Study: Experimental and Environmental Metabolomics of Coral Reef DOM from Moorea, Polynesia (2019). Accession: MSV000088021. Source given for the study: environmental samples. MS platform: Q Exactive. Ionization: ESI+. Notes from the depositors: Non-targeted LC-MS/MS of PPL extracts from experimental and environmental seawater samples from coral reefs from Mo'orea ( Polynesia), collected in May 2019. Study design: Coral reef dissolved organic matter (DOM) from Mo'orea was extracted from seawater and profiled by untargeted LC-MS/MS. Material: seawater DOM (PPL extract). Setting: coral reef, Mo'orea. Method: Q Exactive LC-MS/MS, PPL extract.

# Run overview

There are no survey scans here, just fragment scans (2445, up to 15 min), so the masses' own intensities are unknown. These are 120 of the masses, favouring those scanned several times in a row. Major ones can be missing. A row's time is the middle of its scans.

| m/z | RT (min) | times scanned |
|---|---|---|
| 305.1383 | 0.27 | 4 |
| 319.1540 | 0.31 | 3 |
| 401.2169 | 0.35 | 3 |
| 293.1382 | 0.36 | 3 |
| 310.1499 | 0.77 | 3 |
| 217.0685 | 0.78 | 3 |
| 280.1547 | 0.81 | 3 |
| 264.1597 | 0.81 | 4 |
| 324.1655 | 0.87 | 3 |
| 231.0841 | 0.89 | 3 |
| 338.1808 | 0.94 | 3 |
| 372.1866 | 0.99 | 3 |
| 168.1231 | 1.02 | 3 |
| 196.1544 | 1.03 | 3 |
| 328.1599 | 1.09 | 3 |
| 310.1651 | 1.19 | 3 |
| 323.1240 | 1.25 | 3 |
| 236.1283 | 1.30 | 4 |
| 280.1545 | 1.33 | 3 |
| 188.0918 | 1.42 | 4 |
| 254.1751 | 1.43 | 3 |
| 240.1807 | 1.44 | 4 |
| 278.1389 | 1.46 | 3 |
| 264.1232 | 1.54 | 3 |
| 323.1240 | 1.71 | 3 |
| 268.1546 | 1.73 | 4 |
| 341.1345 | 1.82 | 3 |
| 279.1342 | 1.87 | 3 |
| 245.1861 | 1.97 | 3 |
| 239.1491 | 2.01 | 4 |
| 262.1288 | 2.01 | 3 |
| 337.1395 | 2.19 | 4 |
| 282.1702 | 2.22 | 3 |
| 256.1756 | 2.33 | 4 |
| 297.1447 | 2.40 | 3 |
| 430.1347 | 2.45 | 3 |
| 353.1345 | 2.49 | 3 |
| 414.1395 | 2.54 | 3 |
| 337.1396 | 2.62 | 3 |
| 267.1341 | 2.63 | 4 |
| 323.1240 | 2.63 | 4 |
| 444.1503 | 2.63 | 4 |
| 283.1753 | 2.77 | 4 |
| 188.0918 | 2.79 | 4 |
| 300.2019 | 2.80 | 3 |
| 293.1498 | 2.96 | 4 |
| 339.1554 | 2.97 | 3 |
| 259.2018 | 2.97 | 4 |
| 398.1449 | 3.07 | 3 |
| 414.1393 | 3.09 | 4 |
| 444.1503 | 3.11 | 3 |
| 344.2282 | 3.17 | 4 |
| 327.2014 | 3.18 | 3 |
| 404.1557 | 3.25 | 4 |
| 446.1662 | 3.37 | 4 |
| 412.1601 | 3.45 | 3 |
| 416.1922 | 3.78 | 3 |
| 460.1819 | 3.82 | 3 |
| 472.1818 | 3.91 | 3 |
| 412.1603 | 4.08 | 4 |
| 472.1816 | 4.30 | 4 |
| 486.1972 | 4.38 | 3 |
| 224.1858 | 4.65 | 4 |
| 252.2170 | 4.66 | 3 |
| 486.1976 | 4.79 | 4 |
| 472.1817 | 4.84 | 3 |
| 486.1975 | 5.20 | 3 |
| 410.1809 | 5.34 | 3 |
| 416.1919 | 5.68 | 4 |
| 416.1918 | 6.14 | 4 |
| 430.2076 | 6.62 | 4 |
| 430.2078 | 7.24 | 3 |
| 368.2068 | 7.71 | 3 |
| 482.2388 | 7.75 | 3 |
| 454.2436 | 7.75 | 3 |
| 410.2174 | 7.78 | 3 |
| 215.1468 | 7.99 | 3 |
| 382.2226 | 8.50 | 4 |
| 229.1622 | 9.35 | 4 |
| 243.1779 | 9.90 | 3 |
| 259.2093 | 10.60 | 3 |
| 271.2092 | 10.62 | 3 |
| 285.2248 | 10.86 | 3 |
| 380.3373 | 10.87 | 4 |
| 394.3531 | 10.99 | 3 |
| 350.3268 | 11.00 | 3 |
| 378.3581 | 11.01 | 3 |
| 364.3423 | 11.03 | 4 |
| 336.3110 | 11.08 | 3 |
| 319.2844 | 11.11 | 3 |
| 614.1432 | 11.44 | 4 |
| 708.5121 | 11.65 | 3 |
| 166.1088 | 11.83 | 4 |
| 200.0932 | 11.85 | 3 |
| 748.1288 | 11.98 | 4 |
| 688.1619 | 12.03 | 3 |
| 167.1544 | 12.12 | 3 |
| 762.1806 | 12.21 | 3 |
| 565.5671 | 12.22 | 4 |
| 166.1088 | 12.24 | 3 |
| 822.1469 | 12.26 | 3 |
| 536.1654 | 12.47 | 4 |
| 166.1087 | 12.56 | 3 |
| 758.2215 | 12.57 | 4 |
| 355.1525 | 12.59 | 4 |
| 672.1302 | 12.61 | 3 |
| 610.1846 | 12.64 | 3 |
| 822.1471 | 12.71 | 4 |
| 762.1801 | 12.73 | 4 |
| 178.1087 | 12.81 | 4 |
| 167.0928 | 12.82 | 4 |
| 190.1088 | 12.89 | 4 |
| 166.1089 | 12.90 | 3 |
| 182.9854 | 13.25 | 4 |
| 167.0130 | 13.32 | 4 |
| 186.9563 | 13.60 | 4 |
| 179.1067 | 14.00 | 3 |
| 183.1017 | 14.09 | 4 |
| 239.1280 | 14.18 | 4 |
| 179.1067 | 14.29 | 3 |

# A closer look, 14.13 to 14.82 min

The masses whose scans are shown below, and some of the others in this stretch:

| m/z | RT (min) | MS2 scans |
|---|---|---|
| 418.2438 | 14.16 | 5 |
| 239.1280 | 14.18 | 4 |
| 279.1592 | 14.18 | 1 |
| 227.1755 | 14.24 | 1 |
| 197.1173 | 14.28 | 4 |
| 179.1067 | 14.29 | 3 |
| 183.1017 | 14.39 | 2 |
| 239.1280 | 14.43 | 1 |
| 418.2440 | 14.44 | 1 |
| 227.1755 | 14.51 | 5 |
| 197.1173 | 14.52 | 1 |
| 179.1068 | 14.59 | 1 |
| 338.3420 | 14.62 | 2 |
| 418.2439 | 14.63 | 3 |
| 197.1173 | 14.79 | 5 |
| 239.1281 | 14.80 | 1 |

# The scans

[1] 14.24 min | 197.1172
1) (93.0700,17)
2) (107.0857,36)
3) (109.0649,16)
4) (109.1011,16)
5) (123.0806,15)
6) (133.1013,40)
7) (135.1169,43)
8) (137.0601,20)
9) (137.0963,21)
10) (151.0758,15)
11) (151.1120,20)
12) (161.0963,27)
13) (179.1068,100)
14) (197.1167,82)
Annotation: [M+H]+ of C11H16O3. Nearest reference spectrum Loliolide, CC1(C)CC(O)CC2(C)OC(=O)C=C12; the fit is partial, so an isomer is as likely. Class: Organoheterocyclic compounds / Benzofurans.
Peaks: m/z 93.0700 C7H9+; m/z 107.0857 C8H11+ loss of C3H6O3; m/z 109.0649 C7H9O+ loss of C4H8O2; m/z 109.1011 C8H13+ loss of C3H4O3; m/z 123.0806 C8H11O+ loss of C3H6O2; m/z 133.1013 C10H13+ loss of CH2O2 + H2O; m/z 135.1169 C10H15+ loss of CH2O3; m/z 137.0601 C8H9O2+ loss of C3H8O; m/z 137.0963 C9H13O+ loss of C2H4O2; m/z 151.0758 C9H11O2+ loss of C2H6O; m/z 151.1120 C10H15O+ loss of CH2O2; m/z 161.0963 C11H13O+ loss of 2 H2O; m/z 179.1068 C11H15O2+ loss of H2O; m/z 197.1167 C11H17O3+ precursor

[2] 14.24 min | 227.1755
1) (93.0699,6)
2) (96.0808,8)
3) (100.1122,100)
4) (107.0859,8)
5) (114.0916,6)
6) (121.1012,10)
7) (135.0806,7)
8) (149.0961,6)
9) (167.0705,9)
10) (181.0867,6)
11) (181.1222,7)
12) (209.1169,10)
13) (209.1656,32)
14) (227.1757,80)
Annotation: The ion is C12H23N2O2+.
Peaks: m/z 93.0699 C7H9+; m/z 96.0808 C6H10N+; m/z 100.1122 C6H14N+; m/z 107.0859 C8H11+; m/z 114.0916 C6H12NO+; m/z 121.1012 C9H13+; m/z 135.0806 C9H11O+; m/z 149.0961 C10H13O+; m/z 181.1222 C11H17O2+ loss of CH6N2; m/z 209.1656 C12H21N2O+ loss of H2O; m/z 227.1757 C12H23N2O2+ precursor

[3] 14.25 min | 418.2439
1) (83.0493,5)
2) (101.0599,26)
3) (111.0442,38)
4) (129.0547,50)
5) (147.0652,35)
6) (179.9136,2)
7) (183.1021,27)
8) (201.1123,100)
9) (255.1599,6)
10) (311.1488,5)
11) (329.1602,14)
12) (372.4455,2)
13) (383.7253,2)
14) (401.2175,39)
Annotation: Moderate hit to (AA-BD)2 cylic, O=C1CCCCC(=O)OCCCCOC(=O)CCCCC(=O)OCCCCO1; C20H32O8 as [M+NH4]+. The formula is firmer than the structure.
Peaks: m/z 83.0493 C5H7O+; m/z 101.0599 C5H9O2+; m/z 111.0442 C6H7O2+; m/z 129.0547 C6H9O3+; m/z 147.0652 C6H11O4+; m/z 183.1021 C10H15O3+; m/z 201.1123 C10H17O4+; m/z 255.1599 C14H23O4+; m/z 401.2175 C20H33O8+ loss of NH3

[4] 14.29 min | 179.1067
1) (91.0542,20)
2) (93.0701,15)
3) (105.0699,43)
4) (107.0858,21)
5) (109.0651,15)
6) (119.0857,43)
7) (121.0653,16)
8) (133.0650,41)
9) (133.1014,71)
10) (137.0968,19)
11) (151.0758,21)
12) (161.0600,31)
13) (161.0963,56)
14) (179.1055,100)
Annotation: The ion is C11H15O2+.
Peaks: m/z 91.0542 C7H7+ loss of C4H8O2; m/z 93.0701 C7H9+ loss of C4H6O2; m/z 105.0699 C8H9+ loss of C3H6O2; m/z 107.0858 C8H11+ loss of C3H4O2; m/z 109.0651 C7H9O+ loss of C4H6O; m/z 119.0857 C9H11+ loss of C2H4O2; m/z 121.0653 C8H9O+ loss of C3H6O; m/z 133.0650 C9H9O+ loss of C2H6O; m/z 133.1014 C10H13+ loss of CH2O2; m/z 137.0968 C9H13O+ loss of C2H2O; m/z 151.0758 C9H11O2+ loss of C2H4; m/z 161.0963 C11H13O+ loss of H2O; m/z 179.1055 C11H15O2+ precursor

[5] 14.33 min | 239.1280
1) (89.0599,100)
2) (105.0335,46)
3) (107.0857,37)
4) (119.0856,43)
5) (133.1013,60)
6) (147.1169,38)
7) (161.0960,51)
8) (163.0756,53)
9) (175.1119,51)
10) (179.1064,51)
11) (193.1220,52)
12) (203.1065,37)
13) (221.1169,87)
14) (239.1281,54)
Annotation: C13H19O4+; most likely C13H18O4 as [M+H]+. No structure assigned.
Peaks: m/z 89.0599 C4H9O2+; m/z 105.0335 C7H5O+; m/z 107.0857 C8H11+; m/z 119.0856 C9H11+; m/z 133.1013 C10H13+; m/z 147.1169 C11H15+ loss of C2H4O4; m/z 161.0960 C11H13O+ loss of C2H6O3; m/z 163.0756 C10H11O2+ loss of C3H8O2; m/z 175.1119 C12H15O+ loss of CH2O2 + H2O; m/z 179.1064 C11H15O2+ loss of C2H4O2; m/z 193.1220 C12H17O2+ loss of CH2O2; m/z 203.1065 C13H15O2+ loss of 2 H2O; m/z 221.1169 C13H17O3+ loss of H2O; m/z 239.1281 C13H19O4+ precursor

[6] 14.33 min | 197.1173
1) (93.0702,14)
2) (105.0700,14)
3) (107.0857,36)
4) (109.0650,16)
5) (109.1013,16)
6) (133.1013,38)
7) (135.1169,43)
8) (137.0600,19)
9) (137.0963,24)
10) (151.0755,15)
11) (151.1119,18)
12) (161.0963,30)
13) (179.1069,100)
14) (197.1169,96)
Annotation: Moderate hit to Loliolide, CC1(C)CC(O)CC2(C)OC(=O)C=C12; C11H16O3 as [M+H]+. The formula is firmer than the structure. (Organoheterocyclic compounds > Benzofurans).
Peaks: m/z 93.0702 C7H9+; m/z 105.0700 C8H9+ loss of C3H8O3; m/z 107.0857 C8H11+ loss of C3H6O3; m/z 109.0650 C7H9O+ loss of C4H8O2; m/z 109.1013 C8H13+ loss of C3H4O3; m/z 133.1013 C10H13+ loss of CH2O2 + H2O; m/z 135.1169 C10H15+ loss of CH2O3; m/z 137.0600 C8H9O2+ loss of C3H8O; m/z 137.0963 C9H13O+ loss of C2H4O2; m/z 151.0755 C9H11O2+ loss of C2H6O; m/z 151.1119 C10H15O+ loss of CH2O2; m/z 161.0963 C11H13O+ loss of 2 H2O; m/z 179.1069 C11H15O2+ loss of H2O; m/z 197.1169 C11H17O3+ precursor

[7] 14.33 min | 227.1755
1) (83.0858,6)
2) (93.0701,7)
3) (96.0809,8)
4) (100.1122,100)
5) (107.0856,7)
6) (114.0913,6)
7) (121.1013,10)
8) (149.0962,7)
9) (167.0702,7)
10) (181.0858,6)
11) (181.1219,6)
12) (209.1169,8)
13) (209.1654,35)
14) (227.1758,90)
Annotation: The ion is C12H23N2O2+.
Peaks: m/z 83.0858 C6H11+; m/z 93.0701 C7H9+; m/z 96.0809 C6H10N+; m/z 100.1122 C6H14N+; m/z 107.0856 C8H11+; m/z 114.0913 C6H12NO+; m/z 121.1013 C9H13+; m/z 149.0962 C10H13O+; m/z 181.1219 C11H17O2+ loss of CH6N2; m/z 209.1654 C12H21N2O+ loss of H2O; m/z 227.1758 C12H23N2O2+ precursor

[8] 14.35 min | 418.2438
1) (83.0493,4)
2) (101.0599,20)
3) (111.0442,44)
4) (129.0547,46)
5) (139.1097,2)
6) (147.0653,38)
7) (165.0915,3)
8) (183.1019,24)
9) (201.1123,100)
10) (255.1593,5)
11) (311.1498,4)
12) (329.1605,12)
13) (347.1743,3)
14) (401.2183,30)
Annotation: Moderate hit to (AA-BD)2 cylic, O=C1CCCCC(=O)OCCCCOC(=O)CCCCC(=O)OCCCCO1; C20H32O8 as [M+NH4]+. The formula is firmer than the structure.
Peaks: m/z 83.0493 C5H7O+; m/z 101.0599 C5H9O2+; m/z 111.0442 C6H7O2+; m/z 129.0547 C6H9O3+; m/z 147.0653 C6H11O4+; m/z 183.1019 C10H15O3+; m/z 201.1123 C10H17O4+; m/z 255.1593 C14H23O4+; m/z 401.2183 C20H33O8+ loss of NH3

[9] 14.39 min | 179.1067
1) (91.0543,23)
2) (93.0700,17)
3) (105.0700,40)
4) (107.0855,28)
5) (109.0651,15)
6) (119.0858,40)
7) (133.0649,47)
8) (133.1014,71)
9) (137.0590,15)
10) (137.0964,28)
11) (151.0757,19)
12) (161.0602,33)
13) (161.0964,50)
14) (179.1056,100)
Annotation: The ion is C11H15O2+.
Peaks: m/z 91.0543 C7H7+ loss of C4H8O2; m/z 93.0700 C7H9+ loss of C4H6O2; m/z 105.0700 C8H9+ loss of C3H6O2; m/z 107.0855 C8H11+ loss of C3H4O2; m/z 109.0651 C7H9O+ loss of C4H6O; m/z 119.0858 C9H11+ loss of C2H4O2; m/z 133.0649 C9H9O+ loss of C2H6O; m/z 133.1014 C10H13+ loss of CH2O2; m/z 137.0590 C8H9O2+ loss of C3H6; m/z 137.0964 C9H13O+ loss of C2H2O; m/z 151.0757 C9H11O2+ loss of C2H4; m/z 161.0964 C11H13O+ loss of H2O; m/z 179.1056 C11H15O2+ precursor

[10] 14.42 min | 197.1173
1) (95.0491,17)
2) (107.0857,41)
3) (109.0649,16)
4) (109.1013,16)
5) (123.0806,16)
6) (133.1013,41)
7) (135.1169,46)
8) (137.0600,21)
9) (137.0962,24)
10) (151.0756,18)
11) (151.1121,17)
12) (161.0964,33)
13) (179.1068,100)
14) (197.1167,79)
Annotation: [M+H]+ of C11H16O3. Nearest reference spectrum Loliolide, CC1(C)CC(O)CC2(C)OC(=O)C=C12; the fit is partial, so an isomer is as likely.
Peaks: m/z 95.0491 C6H7O+; m/z 107.0857 C8H11+ loss of C3H6O3; m/z 109.0649 C7H9O+ loss of C4H8O2; m/z 109.1013 C8H13+ loss of C3H4O3; m/z 123.0806 C8H11O+ loss of C3H6O2; m/z 133.1013 C10H13+ loss of CH2O2 + H2O; m/z 135.1169 C10H15+ loss of CH2O3; m/z 137.0600 C8H9O2+ loss of C3H8O; m/z 137.0962 C9H13O+ loss of C2H4O2; m/z 151.0756 C9H11O2+ loss of C2H6O; m/z 151.1121 C10H15O+ loss of CH2O2; m/z 161.0964 C11H13O+ loss of 2 H2O; m/z 179.1068 C11H15O2+ loss of H2O; m/z 197.1167 C11H17O3+ precursor

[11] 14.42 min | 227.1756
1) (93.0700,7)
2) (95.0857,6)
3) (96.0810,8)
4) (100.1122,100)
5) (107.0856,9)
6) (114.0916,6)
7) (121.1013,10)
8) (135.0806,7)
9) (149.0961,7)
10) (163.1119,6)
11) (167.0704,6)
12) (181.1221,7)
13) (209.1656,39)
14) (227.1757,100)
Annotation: Tentative composition C12H23N2O2+.
Peaks: m/z 93.0700 C7H9+; m/z 95.0857 C7H11+; m/z 96.0810 C6H10N+; m/z 100.1122 C6H14N+; m/z 107.0856 C8H11+; m/z 114.0916 C6H12NO+; m/z 121.1013 C9H13+; m/z 135.0806 C9H11O+; m/z 149.0961 C10H13O+; m/z 163.1119 C11H15O+; m/z 181.1221 C11H17O2+ loss of CH6N2; m/z 209.1656 C12H21N2O+ loss of H2O; m/z 227.1757 C12H23N2O2+ precursor

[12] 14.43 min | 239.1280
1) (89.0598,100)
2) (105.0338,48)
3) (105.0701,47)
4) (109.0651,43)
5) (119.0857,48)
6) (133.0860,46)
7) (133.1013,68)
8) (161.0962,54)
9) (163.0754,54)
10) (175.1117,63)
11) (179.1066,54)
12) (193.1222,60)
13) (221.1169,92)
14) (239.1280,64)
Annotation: C13H19O4+; most likely C13H18O4 as [M+H]+. No structure assigned.
Peaks: m/z 89.0598 C4H9O2+; m/z 105.0338 C7H5O+; m/z 105.0701 C8H9+; m/z 109.0651 C7H9O+; m/z 119.0857 C9H11+; m/z 133.0860 C6H13O3+; m/z 133.1013 C10H13+; m/z 161.0962 C11H13O+ loss of C2H6O3; m/z 163.0754 C10H11O2+ loss of C3H8O2; m/z 175.1117 C12H15O+ loss of CH2O2 + H2O; m/z 179.1066 C11H15O2+ loss of C2H4O2; m/z 193.1222 C12H17O2+ loss of CH2O2; m/z 221.1169 C13H17O3+ loss of H2O; m/z 239.1280 C13H19O4+ precursor

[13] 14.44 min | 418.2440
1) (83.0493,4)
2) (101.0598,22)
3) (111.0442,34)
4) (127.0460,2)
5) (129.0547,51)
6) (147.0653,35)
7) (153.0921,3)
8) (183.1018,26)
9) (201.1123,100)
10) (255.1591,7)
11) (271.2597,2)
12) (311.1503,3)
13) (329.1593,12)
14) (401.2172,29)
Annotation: [M+NH4]+ of C20H32O8. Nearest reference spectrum (AA-BD)2 cylic, O=C1CCCCC(=O)OCCCCOC(=O)CCCCC(=O)OCCCCO1; the fit is partial, so an isomer is as likely.
Peaks: m/z 83.0493 C5H7O+; m/z 101.0598 C5H9O2+; m/z 111.0442 C6H7O2+; m/z 129.0547 C6H9O3+; m/z 147.0653 C6H11O4+; m/z 183.1018 C10H15O3+; m/z 201.1123 C10H17O4+; m/z 255.1591 C14H23O4+; m/z 401.2172 C20H33O8+ loss of NH3

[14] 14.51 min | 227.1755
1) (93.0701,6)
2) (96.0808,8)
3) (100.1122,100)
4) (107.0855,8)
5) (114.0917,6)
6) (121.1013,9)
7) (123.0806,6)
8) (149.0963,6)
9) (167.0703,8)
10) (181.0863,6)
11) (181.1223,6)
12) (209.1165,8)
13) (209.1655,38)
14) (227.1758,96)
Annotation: The ion is C12H23N2O2+.
Peaks: m/z 93.0701 C7H9+; m/z 96.0808 C6H10N+; m/z 100.1122 C6H14N+; m/z 107.0855 C8H11+; m/z 114.0917 C6H12NO+; m/z 121.1013 C9H13+; m/z 123.0806 C8H11O+; m/z 149.0963 C10H13O+; m/z 181.1223 C11H17O2+ loss of CH6N2; m/z 209.1655 C12H21N2O+ loss of H2O; m/z 227.1758 C12H23N2O2+ precursor

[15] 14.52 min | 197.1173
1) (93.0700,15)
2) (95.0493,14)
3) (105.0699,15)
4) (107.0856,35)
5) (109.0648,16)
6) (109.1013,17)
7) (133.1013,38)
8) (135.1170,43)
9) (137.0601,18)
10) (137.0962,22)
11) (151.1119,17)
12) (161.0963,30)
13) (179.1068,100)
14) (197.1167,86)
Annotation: Neutral formula C11H16O3 ([M+H]+); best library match Loliolide, SMILES CC1(C)CC(O)CC2(C)OC(=O)C=C12. Class: Organoheterocyclic compounds > Benzofurans.
Peaks: m/z 93.0700 C7H9+; m/z 95.0493 C6H7O+; m/z 105.0699 C8H9+ loss of C3H8O3; m/z 107.0856 C8H11+ loss of C3H6O3; m/z 109.0648 C7H9O+ loss of C4H8O2; m/z 109.1013 C8H13+ loss of C3H4O3; m/z 133.1013 C10H13+ loss of CH2O2 + H2O; m/z 135.1170 C10H15+ loss of CH2O3; m/z 137.0601 C8H9O2+ loss of C3H8O; m/z 137.0962 C9H13O+ loss of C2H4O2; m/z 151.1119 C10H15O+ loss of CH2O2; m/z 161.0963 C11H13O+ loss of 2 H2O; m/z 179.1068 C11H15O2+ loss of H2O; m/z 197.1167 C11H17O3+ precursor

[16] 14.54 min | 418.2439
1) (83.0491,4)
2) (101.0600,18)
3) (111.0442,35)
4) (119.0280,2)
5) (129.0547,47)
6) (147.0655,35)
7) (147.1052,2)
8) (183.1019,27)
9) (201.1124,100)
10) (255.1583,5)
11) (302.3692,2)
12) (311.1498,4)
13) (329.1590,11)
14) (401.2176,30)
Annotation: [M+NH4]+ of C20H32O8. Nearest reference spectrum (AA-BD)2 cylic, C1CCOC(=O)CCCCC(=O)OCCCCOC(=O)CCCCC(=O)OC1; the fit is partial, so an isomer is as likely.
Peaks: m/z 83.0491 C5H7O+; m/z 101.0600 C5H9O2+; m/z 111.0442 C6H7O2+; m/z 129.0547 C6H9O3+; m/z 147.0655 C6H11O4+; m/z 183.1019 C10H15O3+; m/z 201.1124 C10H17O4+; m/z 401.2176 C20H33O8+ loss of NH3

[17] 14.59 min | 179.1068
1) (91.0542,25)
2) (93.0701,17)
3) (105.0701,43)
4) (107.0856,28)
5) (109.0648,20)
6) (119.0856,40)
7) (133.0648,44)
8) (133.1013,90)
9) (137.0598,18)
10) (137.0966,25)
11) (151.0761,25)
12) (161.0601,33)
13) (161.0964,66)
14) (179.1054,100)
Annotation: The ion is C11H15O2+.
Peaks: m/z 91.0542 C7H7+ loss of C4H8O2; m/z 93.0701 C7H9+ loss of C4H6O2; m/z 105.0701 C8H9+ loss of C3H6O2; m/z 107.0856 C8H11+ loss of C3H4O2; m/z 109.0648 C7H9O+ loss of C4H6O; m/z 119.0856 C9H11+ loss of C2H4O2; m/z 133.0648 C9H9O+ loss of C2H6O; m/z 133.1013 C10H13+ loss of CH2O2; m/z 137.0598 C8H9O2+ loss of C3H6; m/z 137.0966 C9H13O+ loss of C2H2O; m/z 151.0761 C9H11O2+ loss of C2H4; m/z 161.0964 C11H13O+ loss of H2O; m/z 179.1054 C11H15O2+ precursor

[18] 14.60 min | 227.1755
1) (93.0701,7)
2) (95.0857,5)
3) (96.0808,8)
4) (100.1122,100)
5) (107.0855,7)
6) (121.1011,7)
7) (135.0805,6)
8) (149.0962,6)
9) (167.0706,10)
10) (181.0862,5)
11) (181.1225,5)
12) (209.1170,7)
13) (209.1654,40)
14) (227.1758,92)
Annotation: Tentative composition C12H23N2O2+.
Peaks: m/z 93.0701 C7H9+; m/z 95.0857 C7H11+; m/z 96.0808 C6H10N+; m/z 100.1122 C6H14N+; m/z 107.0855 C8H11+; m/z 121.1011 C9H13+; m/z 135.0805 C9H11O+; m/z 149.0962 C10H13O+; m/z 181.1225 C11H17O2+ loss of CH6N2; m/z 209.1654 C12H21N2O+ loss of H2O; m/z 227.1758 C12H23N2O2+ precursor

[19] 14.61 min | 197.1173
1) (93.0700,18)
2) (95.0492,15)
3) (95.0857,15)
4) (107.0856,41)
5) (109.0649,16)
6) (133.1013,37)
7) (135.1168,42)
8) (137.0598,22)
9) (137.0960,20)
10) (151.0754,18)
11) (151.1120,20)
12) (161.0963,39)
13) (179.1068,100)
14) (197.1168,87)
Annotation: Level 3: C11H16O3 | [M+H]+ | Loliolide or isomer | CC1(C)CC(O)CC2(C)OC(=O)C=C12. (Organoheterocyclic compounds > Benzofurans).
Peaks: m/z 93.0700 C7H9+; m/z 95.0492 C6H7O+; m/z 95.0857 C7H11+; m/z 107.0856 C8H11+ loss of C3H6O3; m/z 109.0649 C7H9O+ loss of C4H8O2; m/z 133.1013 C10H13+ loss of CH2O2 + H2O; m/z 135.1168 C10H15+ loss of CH2O3; m/z 137.0598 C8H9O2+ loss of C3H8O; m/z 137.0960 C9H13O+ loss of C2H4O2; m/z 151.0754 C9H11O2+ loss of C2H6O; m/z 151.1120 C10H15O+ loss of CH2O2; m/z 161.0963 C11H13O+ loss of 2 H2O; m/z 179.1068 C11H15O2+ loss of H2O; m/z 197.1168 C11H17O3+ precursor

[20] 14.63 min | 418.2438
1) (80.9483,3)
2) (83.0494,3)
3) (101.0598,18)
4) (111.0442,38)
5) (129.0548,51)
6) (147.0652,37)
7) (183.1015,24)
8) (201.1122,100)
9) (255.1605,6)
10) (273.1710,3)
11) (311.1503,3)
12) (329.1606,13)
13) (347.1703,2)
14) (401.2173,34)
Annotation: Formula C20H32O8, ion [M+NH4]+. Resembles (AA-BD)2 cylic (O=C1CCCCC(=O)OCCCCOC(=O)CCCCC(=O)OCCCCO1) but not peak for peak; possibly an isomer.
Peaks: m/z 83.0494 C5H7O+; m/z 101.0598 C5H9O2+; m/z 111.0442 C6H7O2+; m/z 129.0548 C6H9O3+; m/z 147.0652 C6H11O4+; m/z 183.1015 C10H15O3+; m/z 201.1122 C10H17O4+; m/z 401.2173 C20H33O8+ loss of NH3

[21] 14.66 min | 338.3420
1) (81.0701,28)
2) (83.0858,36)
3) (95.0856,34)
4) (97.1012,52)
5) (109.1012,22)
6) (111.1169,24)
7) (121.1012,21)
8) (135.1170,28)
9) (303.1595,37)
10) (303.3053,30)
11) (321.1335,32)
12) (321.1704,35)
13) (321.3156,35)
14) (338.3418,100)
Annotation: The ion is C22H44NO+.
Peaks: m/z 81.0701 C6H9+; m/z 83.0858 C6H11+; m/z 95.0856 C7H11+; m/z 97.1012 C7H13+; m/z 109.1012 C8H13+; m/z 111.1169 C8H15+; m/z 121.1012 C9H13+; m/z 135.1170 C10H15+; m/z 303.3053 C22H39+ loss of H2O + NH3; m/z 321.3156 C22H41O+ loss of NH3; m/z 338.3418 C22H44NO+ precursor

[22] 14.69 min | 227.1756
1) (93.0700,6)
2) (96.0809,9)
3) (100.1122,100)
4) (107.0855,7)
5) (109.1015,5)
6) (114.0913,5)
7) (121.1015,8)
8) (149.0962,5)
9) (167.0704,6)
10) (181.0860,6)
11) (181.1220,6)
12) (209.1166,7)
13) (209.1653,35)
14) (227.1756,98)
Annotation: The ion is C12H23N2O2+.
Peaks: m/z 93.0700 C7H9+; m/z 96.0809 C6H10N+; m/z 100.1122 C6H14N+; m/z 107.0855 C8H11+; m/z 109.1015 C8H13+; m/z 114.0913 C6H12NO+; m/z 121.1015 C9H13+; m/z 149.0962 C10H13O+; m/z 181.1220 C11H17O2+ loss of CH6N2; m/z 209.1653 C12H21N2O+ loss of H2O; m/z 227.1756 C12H23N2O2+ precursor

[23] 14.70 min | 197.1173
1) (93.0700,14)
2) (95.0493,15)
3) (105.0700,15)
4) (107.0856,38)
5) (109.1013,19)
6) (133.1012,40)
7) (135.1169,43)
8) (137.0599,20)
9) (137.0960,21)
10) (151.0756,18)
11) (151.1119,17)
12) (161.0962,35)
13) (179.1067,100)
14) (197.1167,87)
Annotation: Level 3: C11H16O3 | [M+H]+ | Loliolide or isomer | CC1(C)CC(O)CC2(C)OC(=O)C=C12.
Peaks: m/z 93.0700 C7H9+; m/z 95.0493 C6H7O+; m/z 105.0700 C8H9+ loss of C3H8O3; m/z 107.0856 C8H11+ loss of C3H6O3; m/z 109.1013 C8H13+ loss of C3H4O3; m/z 133.1012 C10H13+ loss of CH2O2 + H2O; m/z 135.1169 C10H15+ loss of CH2O3; m/z 137.0599 C8H9O2+ loss of C3H8O; m/z 137.0960 C9H13O+ loss of C2H4O2; m/z 151.0756 C9H11O2+ loss of C2H6O; m/z 151.1119 C10H15O+ loss of CH2O2; m/z 161.0962 C11H13O+ loss of 2 H2O; m/z 179.1067 C11H15O2+ loss of H2O; m/z 197.1167 C11H17O3+ precursor

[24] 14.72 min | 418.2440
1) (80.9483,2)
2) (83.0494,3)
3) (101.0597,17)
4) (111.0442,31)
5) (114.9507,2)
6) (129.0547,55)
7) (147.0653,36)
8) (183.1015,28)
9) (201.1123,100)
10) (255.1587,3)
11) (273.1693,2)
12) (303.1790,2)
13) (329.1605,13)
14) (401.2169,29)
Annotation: Level 3: C20H32O8 | [M+NH4]+ | (AA-BD)2 cylic or isomer | O=C1CCCCC(=O)OCCCCOC(=O)CCCCC(=O)OCCCCO1.
Peaks: m/z 83.0494 C5H7O+; m/z 101.0597 C5H9O2+; m/z 111.0442 C6H7O2+; m/z 129.0547 C6H9O3+; m/z 147.0653 C6H11O4+; m/z 183.1015 C10H15O3+; m/z 201.1123 C10H17O4+; m/z 255.1587 C14H23O4+; m/z 401.2169 C20H33O8+ loss of NH3

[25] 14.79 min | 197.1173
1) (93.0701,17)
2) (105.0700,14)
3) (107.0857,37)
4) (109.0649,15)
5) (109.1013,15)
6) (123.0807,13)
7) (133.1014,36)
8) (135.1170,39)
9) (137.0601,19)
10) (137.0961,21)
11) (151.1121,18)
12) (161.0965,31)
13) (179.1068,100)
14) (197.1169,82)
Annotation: Tentative: Loliolide (C11H16O3, [M+H]+), CC1(C)CC(O)CC2(C)OC(=O)C=C12, or a close isomer. Class: Organoheterocyclic compounds / Benzofurans.
Peaks: m/z 93.0701 C7H9+; m/z 105.0700 C8H9+ loss of C3H8O3; m/z 107.0857 C8H11+ loss of C3H6O3; m/z 109.0649 C7H9O+ loss of C4H8O2; m/z 109.1013 C8H13+ loss of C3H4O3; m/z 123.0807 C8H11O+ loss of C3H6O2; m/z 133.1014 C10H13+ loss of CH2O2 + H2O; m/z 135.1170 C10H15+ loss of CH2O3; m/z 137.0601 C8H9O2+ loss of C3H8O; m/z 137.0961 C9H13O+ loss of C2H4O2; m/z 151.1121 C10H15O+ loss of CH2O2; m/z 161.0965 C11H13O+ loss of 2 H2O; m/z 179.1068 C11H15O2+ loss of H2O; m/z 197.1169 C11H17O3+ precursor

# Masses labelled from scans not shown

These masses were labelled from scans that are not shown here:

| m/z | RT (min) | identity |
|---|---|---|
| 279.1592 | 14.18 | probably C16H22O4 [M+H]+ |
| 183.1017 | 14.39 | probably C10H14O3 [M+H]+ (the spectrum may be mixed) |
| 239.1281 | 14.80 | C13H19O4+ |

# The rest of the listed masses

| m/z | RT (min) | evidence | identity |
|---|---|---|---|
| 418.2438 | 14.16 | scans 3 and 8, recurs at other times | tentatively (AA-BD)2 cylic or an isomer, C20H32O8 [M+NH4]+, usually a lab contaminant (perhaps background, or a peak's tail) |
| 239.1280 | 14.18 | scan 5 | probably C13H18O4 [M+H]+ |
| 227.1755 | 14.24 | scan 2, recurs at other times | C12H23N2O2+ (perhaps background, or a peak's tail) |
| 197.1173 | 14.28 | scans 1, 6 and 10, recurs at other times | tentatively Loliolide or an isomer, C11H16O3 [M+H]+ (perhaps background, or a peak's tail) |
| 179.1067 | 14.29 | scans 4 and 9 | C11H15O2+ |
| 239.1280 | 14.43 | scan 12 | probably C13H18O4 [M+H]+ |
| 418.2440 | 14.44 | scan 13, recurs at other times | tentatively (AA-BD)2 cylic or an isomer, C20H32O8 [M+NH4]+, usually a lab contaminant (perhaps background, or a peak's tail) |
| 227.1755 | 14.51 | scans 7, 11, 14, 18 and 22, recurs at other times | C12H23N2O2+ (perhaps background, or a peak's tail) |
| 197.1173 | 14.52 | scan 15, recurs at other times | putatively Loliolide, C11H16O3 [M+H]+ (perhaps background, or a peak's tail) |
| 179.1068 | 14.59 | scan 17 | C11H15O2+ |
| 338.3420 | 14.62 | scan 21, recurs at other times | C22H44NO+ (perhaps background, or a peak's tail) |
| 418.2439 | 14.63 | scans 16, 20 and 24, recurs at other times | tentatively (AA-BD)2 cylic or an isomer, C20H32O8 [M+NH4]+, usually a lab contaminant (perhaps background, or a peak's tail) |
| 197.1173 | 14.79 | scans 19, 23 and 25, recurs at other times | tentatively Loliolide or an isomer, C11H16O3 [M+H]+ (perhaps background, or a peak's tail) |